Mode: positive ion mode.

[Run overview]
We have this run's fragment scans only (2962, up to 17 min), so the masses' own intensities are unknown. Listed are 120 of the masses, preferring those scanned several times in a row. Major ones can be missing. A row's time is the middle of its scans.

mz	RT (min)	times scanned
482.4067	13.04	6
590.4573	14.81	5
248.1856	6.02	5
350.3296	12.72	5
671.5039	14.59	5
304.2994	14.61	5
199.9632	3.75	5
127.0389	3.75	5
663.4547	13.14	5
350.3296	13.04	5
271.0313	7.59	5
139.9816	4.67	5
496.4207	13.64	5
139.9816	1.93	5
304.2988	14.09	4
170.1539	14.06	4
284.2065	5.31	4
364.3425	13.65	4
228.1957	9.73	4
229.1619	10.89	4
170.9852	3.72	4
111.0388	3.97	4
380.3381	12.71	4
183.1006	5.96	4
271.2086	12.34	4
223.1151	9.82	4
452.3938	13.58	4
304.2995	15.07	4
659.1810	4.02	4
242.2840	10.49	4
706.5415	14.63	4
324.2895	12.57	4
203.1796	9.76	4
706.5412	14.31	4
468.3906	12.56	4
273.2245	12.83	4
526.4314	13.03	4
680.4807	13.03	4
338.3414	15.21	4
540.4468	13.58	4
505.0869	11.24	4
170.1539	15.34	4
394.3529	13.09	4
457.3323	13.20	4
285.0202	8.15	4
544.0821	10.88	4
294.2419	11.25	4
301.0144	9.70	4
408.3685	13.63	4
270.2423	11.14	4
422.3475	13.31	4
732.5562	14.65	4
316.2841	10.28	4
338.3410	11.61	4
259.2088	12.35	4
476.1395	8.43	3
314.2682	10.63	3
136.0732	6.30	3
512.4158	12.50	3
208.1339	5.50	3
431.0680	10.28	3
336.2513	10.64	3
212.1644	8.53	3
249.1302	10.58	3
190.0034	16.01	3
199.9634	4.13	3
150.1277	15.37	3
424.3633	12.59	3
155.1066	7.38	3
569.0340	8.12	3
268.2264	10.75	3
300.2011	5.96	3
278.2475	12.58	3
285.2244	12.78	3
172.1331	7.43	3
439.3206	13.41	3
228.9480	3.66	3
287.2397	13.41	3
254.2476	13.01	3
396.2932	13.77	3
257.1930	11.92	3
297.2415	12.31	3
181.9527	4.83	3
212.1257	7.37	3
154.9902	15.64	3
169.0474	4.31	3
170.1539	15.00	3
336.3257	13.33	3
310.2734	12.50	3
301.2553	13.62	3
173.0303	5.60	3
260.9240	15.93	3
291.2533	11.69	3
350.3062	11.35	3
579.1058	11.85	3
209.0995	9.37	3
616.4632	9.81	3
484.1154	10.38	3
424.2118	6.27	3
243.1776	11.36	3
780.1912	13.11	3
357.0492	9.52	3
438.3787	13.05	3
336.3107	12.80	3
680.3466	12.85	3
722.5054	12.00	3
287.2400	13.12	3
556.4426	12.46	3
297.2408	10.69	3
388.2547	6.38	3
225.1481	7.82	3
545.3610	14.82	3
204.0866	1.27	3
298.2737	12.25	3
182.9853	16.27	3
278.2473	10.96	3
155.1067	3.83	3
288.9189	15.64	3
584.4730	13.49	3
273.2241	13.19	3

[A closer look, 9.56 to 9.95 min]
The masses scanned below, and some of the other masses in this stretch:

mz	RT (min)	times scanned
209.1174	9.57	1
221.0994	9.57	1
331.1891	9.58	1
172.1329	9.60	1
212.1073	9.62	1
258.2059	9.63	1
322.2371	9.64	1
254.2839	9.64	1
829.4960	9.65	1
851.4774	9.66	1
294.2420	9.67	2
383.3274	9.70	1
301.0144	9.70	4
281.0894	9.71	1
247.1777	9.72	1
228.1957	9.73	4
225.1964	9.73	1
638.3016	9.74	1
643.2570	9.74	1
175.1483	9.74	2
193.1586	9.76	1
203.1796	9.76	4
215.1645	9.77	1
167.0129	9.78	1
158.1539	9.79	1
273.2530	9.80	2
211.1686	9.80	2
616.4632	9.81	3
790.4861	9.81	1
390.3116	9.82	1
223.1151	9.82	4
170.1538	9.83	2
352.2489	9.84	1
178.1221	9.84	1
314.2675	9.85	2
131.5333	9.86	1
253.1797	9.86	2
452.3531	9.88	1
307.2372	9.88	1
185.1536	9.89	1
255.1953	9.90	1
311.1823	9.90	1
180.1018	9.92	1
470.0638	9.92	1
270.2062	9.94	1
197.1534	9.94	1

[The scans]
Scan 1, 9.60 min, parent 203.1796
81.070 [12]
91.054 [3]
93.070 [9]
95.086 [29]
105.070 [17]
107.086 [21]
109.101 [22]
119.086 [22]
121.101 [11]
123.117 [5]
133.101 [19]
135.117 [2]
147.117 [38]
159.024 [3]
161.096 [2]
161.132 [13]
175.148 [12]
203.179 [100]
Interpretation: Ion formula C15H23+; adduct and structure open. (p = 1.00).
Fragment ions:
81.070 C6H9+
91.054 C7H7+
93.070 C7H9+
95.086 C7H11+
105.070 C8H9+ loss of C7H14
107.086 C8H11+ loss of C7H12
109.101 C8H13+ loss of C7H10
119.086 C9H11+ loss of C6H12
121.101 C9H13+ loss of C6H10
123.117 C9H15+ loss of C6H8
133.101 C10H13+ loss of C5H10
135.117 C10H15+ loss of C5H8
147.117 C11H15+ loss of C4H8
161.132 C12H17+ loss of C3H6
175.148 C13H19+ loss of C2H4
203.179 C15H23+ (precursor)

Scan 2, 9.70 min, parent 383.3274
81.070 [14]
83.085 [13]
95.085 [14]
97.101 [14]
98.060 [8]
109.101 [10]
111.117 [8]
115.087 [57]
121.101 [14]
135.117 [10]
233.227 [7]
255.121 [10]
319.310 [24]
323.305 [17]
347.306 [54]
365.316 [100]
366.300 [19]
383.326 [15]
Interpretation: Probably FA 17:1 amide of ornithine, C22H42N2O3, as [M+H]+. (p = 0.73).
Fragment ions:
81.070 C6H9+
83.085 C6H11+
95.085 C7H11+
97.101 C7H13+
98.060 C5H8NO+
109.101 C8H13+
111.117 C8H15+
115.087 C5H11N2O+
121.101 C9H13+
135.117 C10H15+
233.227 C17H29+
319.310 C21H39N2+ loss of CH2O2 + H2O
323.305 C20H39N2O+ loss of C2H4O2
347.306 C22H39N2O+ loss of 2 H2O
365.316 C22H41N2O2+ loss of H2O
366.300 C22H40NO3+ loss of NH3
383.326 C22H43N2O3+ (precursor)

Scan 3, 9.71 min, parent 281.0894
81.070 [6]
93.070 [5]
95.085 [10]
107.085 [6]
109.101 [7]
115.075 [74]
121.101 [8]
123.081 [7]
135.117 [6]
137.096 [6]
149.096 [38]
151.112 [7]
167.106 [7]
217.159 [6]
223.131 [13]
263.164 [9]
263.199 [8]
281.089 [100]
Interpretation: Fragments with one fitting formula: 123.081 C8H11O+, 107.085 C8H11+, 95.085 C7H11+, 93.070 C7H9+, 81.070 C6H9+. Candidate ion formulas, none certain: C9H18N2O6P+ 0.09.

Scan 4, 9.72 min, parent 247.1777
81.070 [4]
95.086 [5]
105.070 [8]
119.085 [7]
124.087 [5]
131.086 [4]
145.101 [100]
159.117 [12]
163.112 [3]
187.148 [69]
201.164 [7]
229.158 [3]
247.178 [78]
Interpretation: Ion formula C13H24N2NaO+; adduct and structure open. Another ion of the same compound would help confirm this. (p = 0.97).
Fragment ions:
95.086 C7H11+
105.070 C8H9+
119.085 C9H11+
145.101 C11H13+
159.117 C12H15+
247.178 C13H24N2NaO+ (precursor)

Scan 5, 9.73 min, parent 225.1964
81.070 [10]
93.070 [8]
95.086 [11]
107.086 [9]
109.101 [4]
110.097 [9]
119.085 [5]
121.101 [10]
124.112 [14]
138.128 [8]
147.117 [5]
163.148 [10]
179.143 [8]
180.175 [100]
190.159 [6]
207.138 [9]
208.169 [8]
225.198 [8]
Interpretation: C13H25N2O+; most likely C13H24N2O as [M+H]+. No structure assigned. (p = 0.71).
Fragment ions:
81.070 C6H9+
93.070 C7H9+
95.086 C7H11+
107.086 C8H11+
109.101 C8H13+
110.097 C7H12N+
119.085 C9H11+
121.101 C9H13+
124.112 C8H14N+
138.128 C9H16N+ loss of C4H9NO
147.117 C11H15+
163.148 C12H19+ loss of CH6N2O
179.143 C12H19O+ loss of CH6N2
180.175 C12H22N+ loss of CH3NO
190.159 C13H20N+ loss of H2O + NH3
208.169 C13H22NO+ loss of NH3
225.198 C13H25N2O+ (precursor)

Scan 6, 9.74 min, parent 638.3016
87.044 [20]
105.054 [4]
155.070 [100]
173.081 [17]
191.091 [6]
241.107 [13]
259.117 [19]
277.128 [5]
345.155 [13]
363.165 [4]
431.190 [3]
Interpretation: [M+NH4]+ of C28H44O15, probably CC(O)CC(=O)OC(C)CC(=O)OC(C)CC(=O)OC(C)CC(=O)OC(C)CC(=O)OC(C)CC(=O)OC(C)CC(=O)O. (p = 0.75).
Fragment ions:
87.044 C4H7O2+
155.070 C8H11O3+
173.081 C8H13O4+
191.091 C8H15O5+
241.107 C12H17O5+
259.117 C12H19O6+
277.128 C12H21O7+
345.155 C16H25O8+
Ranked candidates for C28H44O15 [M+NH4]+:
CC(O)CC(=O)OC(C)CC(=O)OC(C)CC(=O)OC(C)CC(=O)OC(C)CC(=O)OC(C)CC(=O)OC(C)CC(=O)O: 0.75
none of these: 0.25

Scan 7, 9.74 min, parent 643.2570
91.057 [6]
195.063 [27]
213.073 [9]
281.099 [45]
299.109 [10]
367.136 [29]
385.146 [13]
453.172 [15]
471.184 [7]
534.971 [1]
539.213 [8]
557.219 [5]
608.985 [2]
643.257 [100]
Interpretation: Appears at about the same time as scan 6, and the two masses fit one molecule, C28H44O15, as [M+NH4]+ there and [M+Na]+ here. [M+Na]+ of C28H44O15, probably CC(O)CC(=O)OC(C)CC(=O)OC(C)CC(=O)OC(C)CC(=O)OC(C)CC(=O)OC(C)CC(=O)OC(C)CC(=O)O. (p = 0.79). Likely class: Carboxylic acids and derivatives.
Fragment ions:
195.063 C8H12NaO4+
213.073 C8H14NaO5+
281.099 C12H18NaO6+
385.146 C16H26NaO9+
453.172 C20H30NaO10+
557.219 C24H38NaO13+ loss of C4H6O2
643.257 C28H44NaO15+ (precursor)
Ranked candidates for C28H44O15 [M+Na]+:
CC(O)CC(=O)OC(C)CC(=O)OC(C)CC(=O)OC(C)CC(=O)OC(C)CC(=O)OC(C)CC(=O)OC(C)CC(=O)O: 0.79
none of these: 0.21

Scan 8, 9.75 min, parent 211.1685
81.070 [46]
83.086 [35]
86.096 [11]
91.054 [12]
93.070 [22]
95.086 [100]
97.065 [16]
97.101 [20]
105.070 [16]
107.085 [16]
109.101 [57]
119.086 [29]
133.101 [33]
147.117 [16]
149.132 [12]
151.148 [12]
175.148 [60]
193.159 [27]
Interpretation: Precursor loses H2O to 193.159, 2 H2O to 175.148, C2H4O2 to 151.148. Fragments with one fitting formula: 151.148 C11H19+, 149.132 C11H17+, 109.101 C8H13+, 107.085 C8H11+, 97.101 C7H13+, 95.086 C7H11+, 93.070 C7H9+, 83.086 C6H11+, 81.070 C6H9+.

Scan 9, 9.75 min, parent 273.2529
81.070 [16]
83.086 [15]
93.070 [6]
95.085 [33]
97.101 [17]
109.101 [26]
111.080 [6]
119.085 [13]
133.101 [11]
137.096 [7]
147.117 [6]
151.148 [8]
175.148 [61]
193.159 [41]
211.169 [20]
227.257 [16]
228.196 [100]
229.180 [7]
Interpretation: Precursor loses C2H7N to 228.196. Fragments with one fitting formula: 97.101 C7H13+, 83.086 C6H11+.

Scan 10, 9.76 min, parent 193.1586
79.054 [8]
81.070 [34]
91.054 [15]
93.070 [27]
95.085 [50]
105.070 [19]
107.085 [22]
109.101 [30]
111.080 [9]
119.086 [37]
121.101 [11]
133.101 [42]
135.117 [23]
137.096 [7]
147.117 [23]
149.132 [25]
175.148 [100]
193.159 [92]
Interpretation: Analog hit: 12-Hydroxy lauric acid | O=C(O)CCCCCCCCCCCO | [M+H-2H2O]+ | delta +12.0000 | +C. Ion formula C13H21O+. The scaffold is a hypothesis.
Fragment ions:
79.054 C6H7+
81.070 C6H9+
91.054 C7H7+
93.070 C7H9+
95.085 C7H11+ loss of C6H10O
105.070 C8H9+ loss of C5H12O
107.085 C8H11+ loss of C5H10O
109.101 C8H13+ loss of C5H8O
111.080 C7H11O+ loss of C6H10
119.086 C9H11+ loss of C4H10O
121.101 C9H13+ loss of C4H8O
133.101 C10H13+ loss of C3H8O
135.117 C10H15+ loss of C3H6O
137.096 C9H13O+ loss of C4H8
147.117 C11H15+ loss of C2H6O
149.132 C11H17+ loss of C2H4O
175.148 C13H19+ loss of H2O
193.159 C13H21O+ (precursor)

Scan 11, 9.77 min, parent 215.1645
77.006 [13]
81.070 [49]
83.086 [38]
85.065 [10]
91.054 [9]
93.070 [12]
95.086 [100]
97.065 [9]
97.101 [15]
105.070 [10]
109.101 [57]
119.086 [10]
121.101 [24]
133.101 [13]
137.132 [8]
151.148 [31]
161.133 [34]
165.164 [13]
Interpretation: Level 3: related to the [M+H]+ ion of 3-Hydroxydecanoic acid, CCCCCCCC(O)CC(=O)O, with +C2H2 (+26.0157 Da). Ion C12H23O3+, neutral C12H22O3. The scaffold is a hypothesis.
Fragment ions:
81.070 C6H9+
83.086 C6H11+
85.065 C5H9O+
91.054 C7H7+
93.070 C7H9+
95.086 C7H11+
97.065 C6H9O+
97.101 C7H13+
105.070 C8H9+
109.101 C8H13+
119.086 C9H11+
121.101 C9H13+
133.101 C10H13+
137.132 C10H17+ loss of C2H6O3
161.133 C12H17+ loss of 3 H2O

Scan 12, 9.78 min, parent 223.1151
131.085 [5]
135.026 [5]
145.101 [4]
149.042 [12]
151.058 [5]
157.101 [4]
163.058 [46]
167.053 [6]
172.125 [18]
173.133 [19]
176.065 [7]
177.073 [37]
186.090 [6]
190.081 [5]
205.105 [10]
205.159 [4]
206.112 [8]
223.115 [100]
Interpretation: C13H19OS+; most likely C13H18OS as [M+H]+. No structure assigned. (p = 0.77).
Fragment ions:
131.085 C10H11+ loss of C3H8OS
135.026 C8H7S+ loss of C5H12O
145.101 C11H13+ loss of C2H6OS
149.042 C9H9S+ loss of C4H10O
151.058 C9H11S+ loss of C4H8O
157.101 C12H13+
163.058 C10H11S+ loss of C3H8O
167.053 C9H11OS+ loss of C4H8
172.125 C13H16+•
173.133 C13H17+ loss of H2OS
176.065 C11H12S+•
177.073 C11H13S+ loss of C2H6O
190.081 C12H14S+•
205.105 C13H17S+ loss of H2O
206.112 C13H18S+•
223.115 C13H19OS+ (precursor)

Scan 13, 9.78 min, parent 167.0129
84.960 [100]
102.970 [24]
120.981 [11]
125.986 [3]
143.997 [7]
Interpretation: Likely inorganic or metal-containing ion. (p = 0.80)

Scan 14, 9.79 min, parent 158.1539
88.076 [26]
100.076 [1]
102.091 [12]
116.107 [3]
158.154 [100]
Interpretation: C9H20NO+; most likely C9H19NO as [M+H]+. No structure assigned. (p = 1.00).
Fragment ions:
88.076 C4H10NO+ loss of C5H10
100.076 C5H10NO+ loss of C4H10
102.091 C5H12NO+ loss of C4H8
116.107 C6H14NO+ loss of C3H6
158.154 C9H20NO+ (precursor)

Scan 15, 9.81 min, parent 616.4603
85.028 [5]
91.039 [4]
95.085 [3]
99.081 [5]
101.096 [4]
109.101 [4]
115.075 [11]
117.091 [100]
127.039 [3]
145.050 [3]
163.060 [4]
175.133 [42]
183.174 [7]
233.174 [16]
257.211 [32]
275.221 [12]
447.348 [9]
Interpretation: [M+NH4]+ of C30H62O11: PPG (10), CC(O)COC(C)COC(C)COC(C)COC(C)COC(C)COC(C)COC(C)COC(C)COC(C)CO, or an isomer much like it. (p = 0.90). Likely class: Organooxygen compounds.
Fragment ions:
85.028 C4H5O2+
91.039 C3H7O3+
99.081 C6H11O+
115.075 C6H11O2+
117.091 C6H13O2+
175.133 C9H19O3+
183.174 C12H23O+
233.174 C12H25O4+
257.211 C15H29O3+
275.221 C15H31O4+
Ranked candidates for C30H62O11 [M+NH4]+:
PPG (10), CC(O)COC(C)COC(C)COC(C)COC(C)COC(C)COC(C)COC(C)COC(C)COC(C)CO: 0.46
CC(O)COC(C)COC(C)COC(C)COC(C)COCC(C)OCC(C)OCC(C)OCC(C)OCC(C)O: 0.10
none of these: 0.44

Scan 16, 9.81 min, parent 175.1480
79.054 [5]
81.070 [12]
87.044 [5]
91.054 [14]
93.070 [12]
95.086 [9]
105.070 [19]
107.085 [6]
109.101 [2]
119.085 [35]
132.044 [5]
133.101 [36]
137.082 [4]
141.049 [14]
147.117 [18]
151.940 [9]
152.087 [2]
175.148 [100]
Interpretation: Ion formula C13H19+; adduct and structure open. (p = 1.00).
Fragment ions:
79.054 C6H7+ loss of C7H12
81.070 C6H9+ loss of C7H10
91.054 C7H7+ loss of C6H12
93.070 C7H9+ loss of C6H10
95.086 C7H11+ loss of C6H8
105.070 C8H9+ loss of C5H10
107.085 C8H11+ loss of C5H8
109.101 C8H13+ loss of C5H6
119.085 C9H11+ loss of C4H8
133.101 C10H13+ loss of C3H6
147.117 C11H15+ loss of C2H4
175.148 C13H19+ (precursor)
Ranked candidates for C13H20O [M+H-H2O]+:
2,5,5-trimethyl-1,3,6,7-tetrahydronaphthalen-2-ol, CC1(O)CC=C2C(=CCCC2(C)C)C1: 0.12
CC1=CC2=CC(O)CC(C)(C)C2CC1 (in silico): 0.03
none of these: 0.85

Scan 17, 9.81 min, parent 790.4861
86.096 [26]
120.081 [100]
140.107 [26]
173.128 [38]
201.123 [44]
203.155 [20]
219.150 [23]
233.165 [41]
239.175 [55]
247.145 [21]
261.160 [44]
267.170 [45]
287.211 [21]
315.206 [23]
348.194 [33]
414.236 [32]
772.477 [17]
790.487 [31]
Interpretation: Tentative composition C43H64N7O7+. (p = 0.57). Likely class: Carboxylic acids and derivatives.
Fragment ions:
86.096 C5H12N+
120.081 C8H10N+
140.107 C8H14NO+
173.128 C8H17N2O2+
201.123 C9H17N2O3+
203.155 C13H19N2+
219.150 C13H19N2O+
233.165 C14H21N2O+
239.175 C13H23N2O2+
247.145 C14H19N2O2+
261.160 C15H21N2O2+
267.170 C14H23N2O3+
287.211 C18H27N2O+
315.206 C19H27N2O2+
414.236 C18H32N5O6+
772.477 C43H62N7O6+ loss of H2O
790.487 C43H64N7O7+ (precursor)

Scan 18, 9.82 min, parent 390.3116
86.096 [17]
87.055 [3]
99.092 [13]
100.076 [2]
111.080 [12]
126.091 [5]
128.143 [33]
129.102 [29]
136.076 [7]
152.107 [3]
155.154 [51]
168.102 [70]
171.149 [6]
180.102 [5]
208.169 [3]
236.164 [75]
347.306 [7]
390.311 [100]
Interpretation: Tentative composition C23H40N3O2+. (p = 0.68).
Fragment ions:
86.096 C5H12N+
87.055 C3H7N2O+
99.092 C5H11N2+
111.080 C7H11O+
126.091 C7H12NO+
128.143 C8H18N+
129.102 C6H13N2O+
136.076 C8H10NO+
155.154 C9H19N2+
168.102 C9H14NO2+
171.149 C9H19N2O+
180.102 C10H14NO2+
208.169 C13H22NO+
236.164 C14H22NO2+
347.306 C22H39N2O+ loss of HNCO
390.311 C23H40N3O2+ (precursor)

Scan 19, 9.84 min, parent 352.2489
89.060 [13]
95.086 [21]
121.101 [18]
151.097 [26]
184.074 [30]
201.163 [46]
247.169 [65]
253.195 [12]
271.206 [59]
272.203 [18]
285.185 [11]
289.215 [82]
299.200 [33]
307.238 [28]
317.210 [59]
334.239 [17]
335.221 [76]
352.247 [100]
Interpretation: Level 4: C20H34NO4+.
Fragment ions:
95.086 C7H11+
121.101 C9H13+
151.097 C6H15O4+
201.163 C15H21+
247.169 C16H23O2+
253.195 C19H25+
271.206 C19H27O+
285.185 C19H25O2+
289.215 C19H29O2+ loss of CH5NO2
299.200 C20H27O2+ loss of 2 H2O + NH3
317.210 C20H29O3+ loss of H2O + NH3
334.239 C20H32NO3+ loss of H2O
335.221 C20H31O4+ loss of NH3
352.247 C20H34NO4+ (precursor)

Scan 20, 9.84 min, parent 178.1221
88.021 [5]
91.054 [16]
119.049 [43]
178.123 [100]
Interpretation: Ion formula C11H16NO+; adduct and structure open. (p = 1.00).
Fragment ions:
91.054 C7H7+ loss of C4H9NO
119.049 C8H7O+ loss of C3H9N
178.123 C11H16NO+ (precursor)
Ranked candidates for C11H16NO [M]+:
trimethyl(phenacyl)azanium, C[N+](C)(C)CC(=O)c1ccccc1: 0.31
none of these: 0.69

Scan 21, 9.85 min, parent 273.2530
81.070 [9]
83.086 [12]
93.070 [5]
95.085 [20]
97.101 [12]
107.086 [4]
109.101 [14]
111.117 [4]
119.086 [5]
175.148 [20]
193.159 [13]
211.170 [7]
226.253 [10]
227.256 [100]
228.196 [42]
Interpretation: Precursor loses C2H7N to 228.196. Fragments with one fitting formula: 97.101 C7H13+, 83.086 C6H11+.

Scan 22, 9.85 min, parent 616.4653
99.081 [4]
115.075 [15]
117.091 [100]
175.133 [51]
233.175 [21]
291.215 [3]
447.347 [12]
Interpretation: [M+NH4]+ of C30H62O11: PPG (10), CC(O)COC(C)COC(C)COC(C)COC(C)COC(C)COC(C)COC(C)COC(C)COC(C)CO, or an isomer much like it. (p = 0.94). Likely class: Organooxygen compounds.
Fragment ions:
115.075 C6H11O2+
117.091 C6H13O2+
175.133 C9H19O3+
233.175 C12H25O4+
Ranked candidates for C30H62O11 [M+NH4]+:
PPG (10), CC(O)COC(C)COC(C)COC(C)COC(C)COC(C)COC(C)COC(C)COC(C)COC(C)CO: 0.48
CC(O)COC(C)COC(C)COC(C)COC(C)COCC(C)OCC(C)OCC(C)OCC(C)OCC(C)O: 0.10
none of these: 0.42

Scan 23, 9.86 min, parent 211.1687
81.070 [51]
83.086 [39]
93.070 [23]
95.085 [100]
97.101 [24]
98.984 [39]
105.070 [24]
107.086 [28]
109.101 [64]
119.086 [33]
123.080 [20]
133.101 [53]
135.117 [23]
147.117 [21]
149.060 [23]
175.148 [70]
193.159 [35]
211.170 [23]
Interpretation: C13H23O2+; most likely C13H22O2 as [M+H]+. No structure assigned. (p = 0.79).
Fragment ions:
81.070 C6H9+
83.086 C6H11+
93.070 C7H9+
95.085 C7H11+
97.101 C7H13+
105.070 C8H9+
107.086 C8H11+
109.101 C8H13+
123.080 C8H11O+ loss of C5H12O
133.101 C10H13+
135.117 C10H15+ loss of C3H8O2
147.117 C11H15+
175.148 C13H19+ loss of 2 H2O
193.159 C13H21O+ loss of H2O
211.170 C13H23O2+ (precursor)

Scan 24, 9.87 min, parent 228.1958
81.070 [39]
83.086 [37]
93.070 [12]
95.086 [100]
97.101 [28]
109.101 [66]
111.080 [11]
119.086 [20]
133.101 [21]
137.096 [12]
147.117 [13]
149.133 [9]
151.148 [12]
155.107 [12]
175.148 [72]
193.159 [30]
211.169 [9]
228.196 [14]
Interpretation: Comes out with scan 23, and the two masses fit one molecule, C13H22O2, as [M+H]+ there and [M+NH4]+ here. That would make the ion C13H26NO2+.
Fragment ions:
81.070 C6H9+
83.086 C6H11+
93.070 C7H9+
95.086 C7H11+
97.101 C7H13+
109.101 C8H13+
111.080 C7H11O+
119.086 C9H11+
133.101 C10H13+
147.117 C11H15+
149.133 C11H17+
151.148 C11H19+ loss of C2H7NO2
155.107 C9H15O2+ loss of C4H11N
175.148 C13H19+ loss of 2 H2O + NH3
193.159 C13H21O+ loss of H2O + NH3
211.169 C13H23O2+ loss of NH3
228.196 C13H26NO2+ (precursor)

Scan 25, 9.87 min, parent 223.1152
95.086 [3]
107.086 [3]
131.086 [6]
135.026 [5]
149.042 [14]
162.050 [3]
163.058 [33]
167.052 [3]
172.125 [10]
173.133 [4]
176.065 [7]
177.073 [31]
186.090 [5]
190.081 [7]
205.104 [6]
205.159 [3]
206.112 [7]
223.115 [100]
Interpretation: C13H19OS+; most likely C13H18OS as [M+H]+. No structure assigned. (p = 0.77).
Fragment ions:
95.086 C7H11+
107.086 C8H11+
131.086 C10H11+ loss of C3H8OS
135.026 C8H7S+ loss of C5H12O
149.042 C9H9S+ loss of C4H10O
163.058 C10H11S+ loss of C3H8O
167.052 C9H11OS+ loss of C4H8
172.125 C13H16+•
173.133 C13H17+ loss of H2OS
176.065 C11H12S+•
177.073 C11H13S+ loss of C2H6O
190.081 C12H14S+•
205.104 C13H17S+ loss of H2O
206.112 C13H18S+•
223.115 C13H19OS+ (precursor)

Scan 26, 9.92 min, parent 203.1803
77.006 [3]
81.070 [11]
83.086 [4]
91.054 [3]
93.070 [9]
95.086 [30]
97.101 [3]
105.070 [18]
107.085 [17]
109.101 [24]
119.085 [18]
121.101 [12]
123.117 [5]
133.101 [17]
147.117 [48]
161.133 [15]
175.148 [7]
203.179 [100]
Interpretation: Ion formula C15H23+; adduct and structure open. (p = 1.00).
Fragment ions:
81.070 C6H9+
83.086 C6H11+
91.054 C7H7+
93.070 C7H9+
95.086 C7H11+
97.101 C7H13+
105.070 C8H9+ loss of C7H14
107.085 C8H11+ loss of C7H12
109.101 C8H13+ loss of C7H10
119.085 C9H11+ loss of C6H12
121.101 C9H13+ loss of C6H10
123.117 C9H15+ loss of C6H8
133.101 C10H13+ loss of C5H10
147.117 C11H15+ loss of C4H8
161.133 C12H17+ loss of C3H6
175.148 C13H19+ loss of C2H4
203.179 C15H23+ (precursor)

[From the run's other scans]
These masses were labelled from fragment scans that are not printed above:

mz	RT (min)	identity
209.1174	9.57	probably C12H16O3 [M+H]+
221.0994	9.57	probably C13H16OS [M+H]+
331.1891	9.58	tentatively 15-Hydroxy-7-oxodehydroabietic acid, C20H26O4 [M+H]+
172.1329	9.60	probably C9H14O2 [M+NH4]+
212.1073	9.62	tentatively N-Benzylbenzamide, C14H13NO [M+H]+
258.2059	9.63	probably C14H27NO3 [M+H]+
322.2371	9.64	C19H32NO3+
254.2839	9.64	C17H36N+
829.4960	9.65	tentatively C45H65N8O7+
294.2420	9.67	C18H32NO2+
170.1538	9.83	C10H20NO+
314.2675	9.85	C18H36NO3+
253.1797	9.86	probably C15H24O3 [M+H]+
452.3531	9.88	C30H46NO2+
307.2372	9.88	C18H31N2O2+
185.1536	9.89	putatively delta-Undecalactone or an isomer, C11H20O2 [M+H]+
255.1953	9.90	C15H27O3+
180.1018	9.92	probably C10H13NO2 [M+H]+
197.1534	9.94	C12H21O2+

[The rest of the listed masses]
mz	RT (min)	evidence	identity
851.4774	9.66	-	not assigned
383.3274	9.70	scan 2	likely FA 17:1 amide of ornithine, C22H42N2O3 [M+H]+
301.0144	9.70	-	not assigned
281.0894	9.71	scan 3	not assigned
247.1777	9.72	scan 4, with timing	probably [M+Na]+ of the molecule that gives 225.1964 (C13H24N2O)
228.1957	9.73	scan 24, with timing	probably [M+NH4]+ of the molecule that gives 211.1686 (C13H22O2)
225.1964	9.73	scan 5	probably C13H24N2O [M+H]+
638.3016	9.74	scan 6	likely CC(O)CC(=O)OC(C)CC(=O)OC(C)CC(=O)OC(C)CC(=O)OC(C)CC(=O)OC(C)CC(=O)OC(C)CC(=O)O, C28H44O15 [M+NH4]+, usually a lab contaminant
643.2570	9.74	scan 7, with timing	probably [M+Na]+ of the molecule that gives 638.3016 (C28H44O15), usually a lab contaminant
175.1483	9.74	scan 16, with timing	probably [M+H-2H2O]+ of the molecule that gives 211.1686 (C13H22O2)
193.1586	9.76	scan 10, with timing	probably [M+H-H2O]+ of the molecule that gives 211.1686 (C13H22O2)
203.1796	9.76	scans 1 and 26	C15H23+
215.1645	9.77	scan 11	probably C12H22O3 [M+H]+
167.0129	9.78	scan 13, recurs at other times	probably an inorganic or metal-containing ion (perhaps background, or a peak's tail)
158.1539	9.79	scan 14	probably C9H19NO [M+H]+
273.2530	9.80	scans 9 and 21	not assigned
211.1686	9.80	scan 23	probably C13H22O2 [M+H]+
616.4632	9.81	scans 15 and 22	PPG (10) or an isomer, C30H62O11 [M+NH4]+, usually a lab contaminant
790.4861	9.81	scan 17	tentatively C43H64N7O7+
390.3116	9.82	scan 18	tentatively C23H40N3O2+
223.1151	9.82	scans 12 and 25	probably C13H18OS [M+H]+
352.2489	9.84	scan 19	C20H34NO4+
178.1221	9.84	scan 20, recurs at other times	C11H16NO+ (perhaps background, or a peak's tail)
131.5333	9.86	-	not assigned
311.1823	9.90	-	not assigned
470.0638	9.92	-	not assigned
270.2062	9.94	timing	probably [M+NH4]+ of the molecule that gives 253.1797 (C15H24O3)

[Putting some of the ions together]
- At 9.73 min, 2 masses probably come from one molecule, C13H24N2O: 225.1964 [M+H]+ and 247.1777 [M+Na]+.
- At 9.74 min, 2 masses probably come from one molecule, likely CC(O)CC(=O)OC(C)CC(=O)OC(C)CC(=O)OC(C)CC(=O)OC(C)CC(=O)OC(C)CC(=O)OC(C)CC(=O)O (C28H44O15), usually a lab contaminant: 638.3016 [M+NH4]+ and 643.2570 [M+Na]+.
- At 9.80 min, 4 masses probably come from one molecule, C13H22O2: 211.1686 [M+H]+, 228.1957 [M+NH4]+, 193.1586 [M+H-H2O]+ and 175.1483 [M+H-2H2O]+.
- At 9.86 min, 2 masses probably come from one molecule, C15H24O3: 253.1797 [M+H]+ and 270.2062 [M+NH4]+.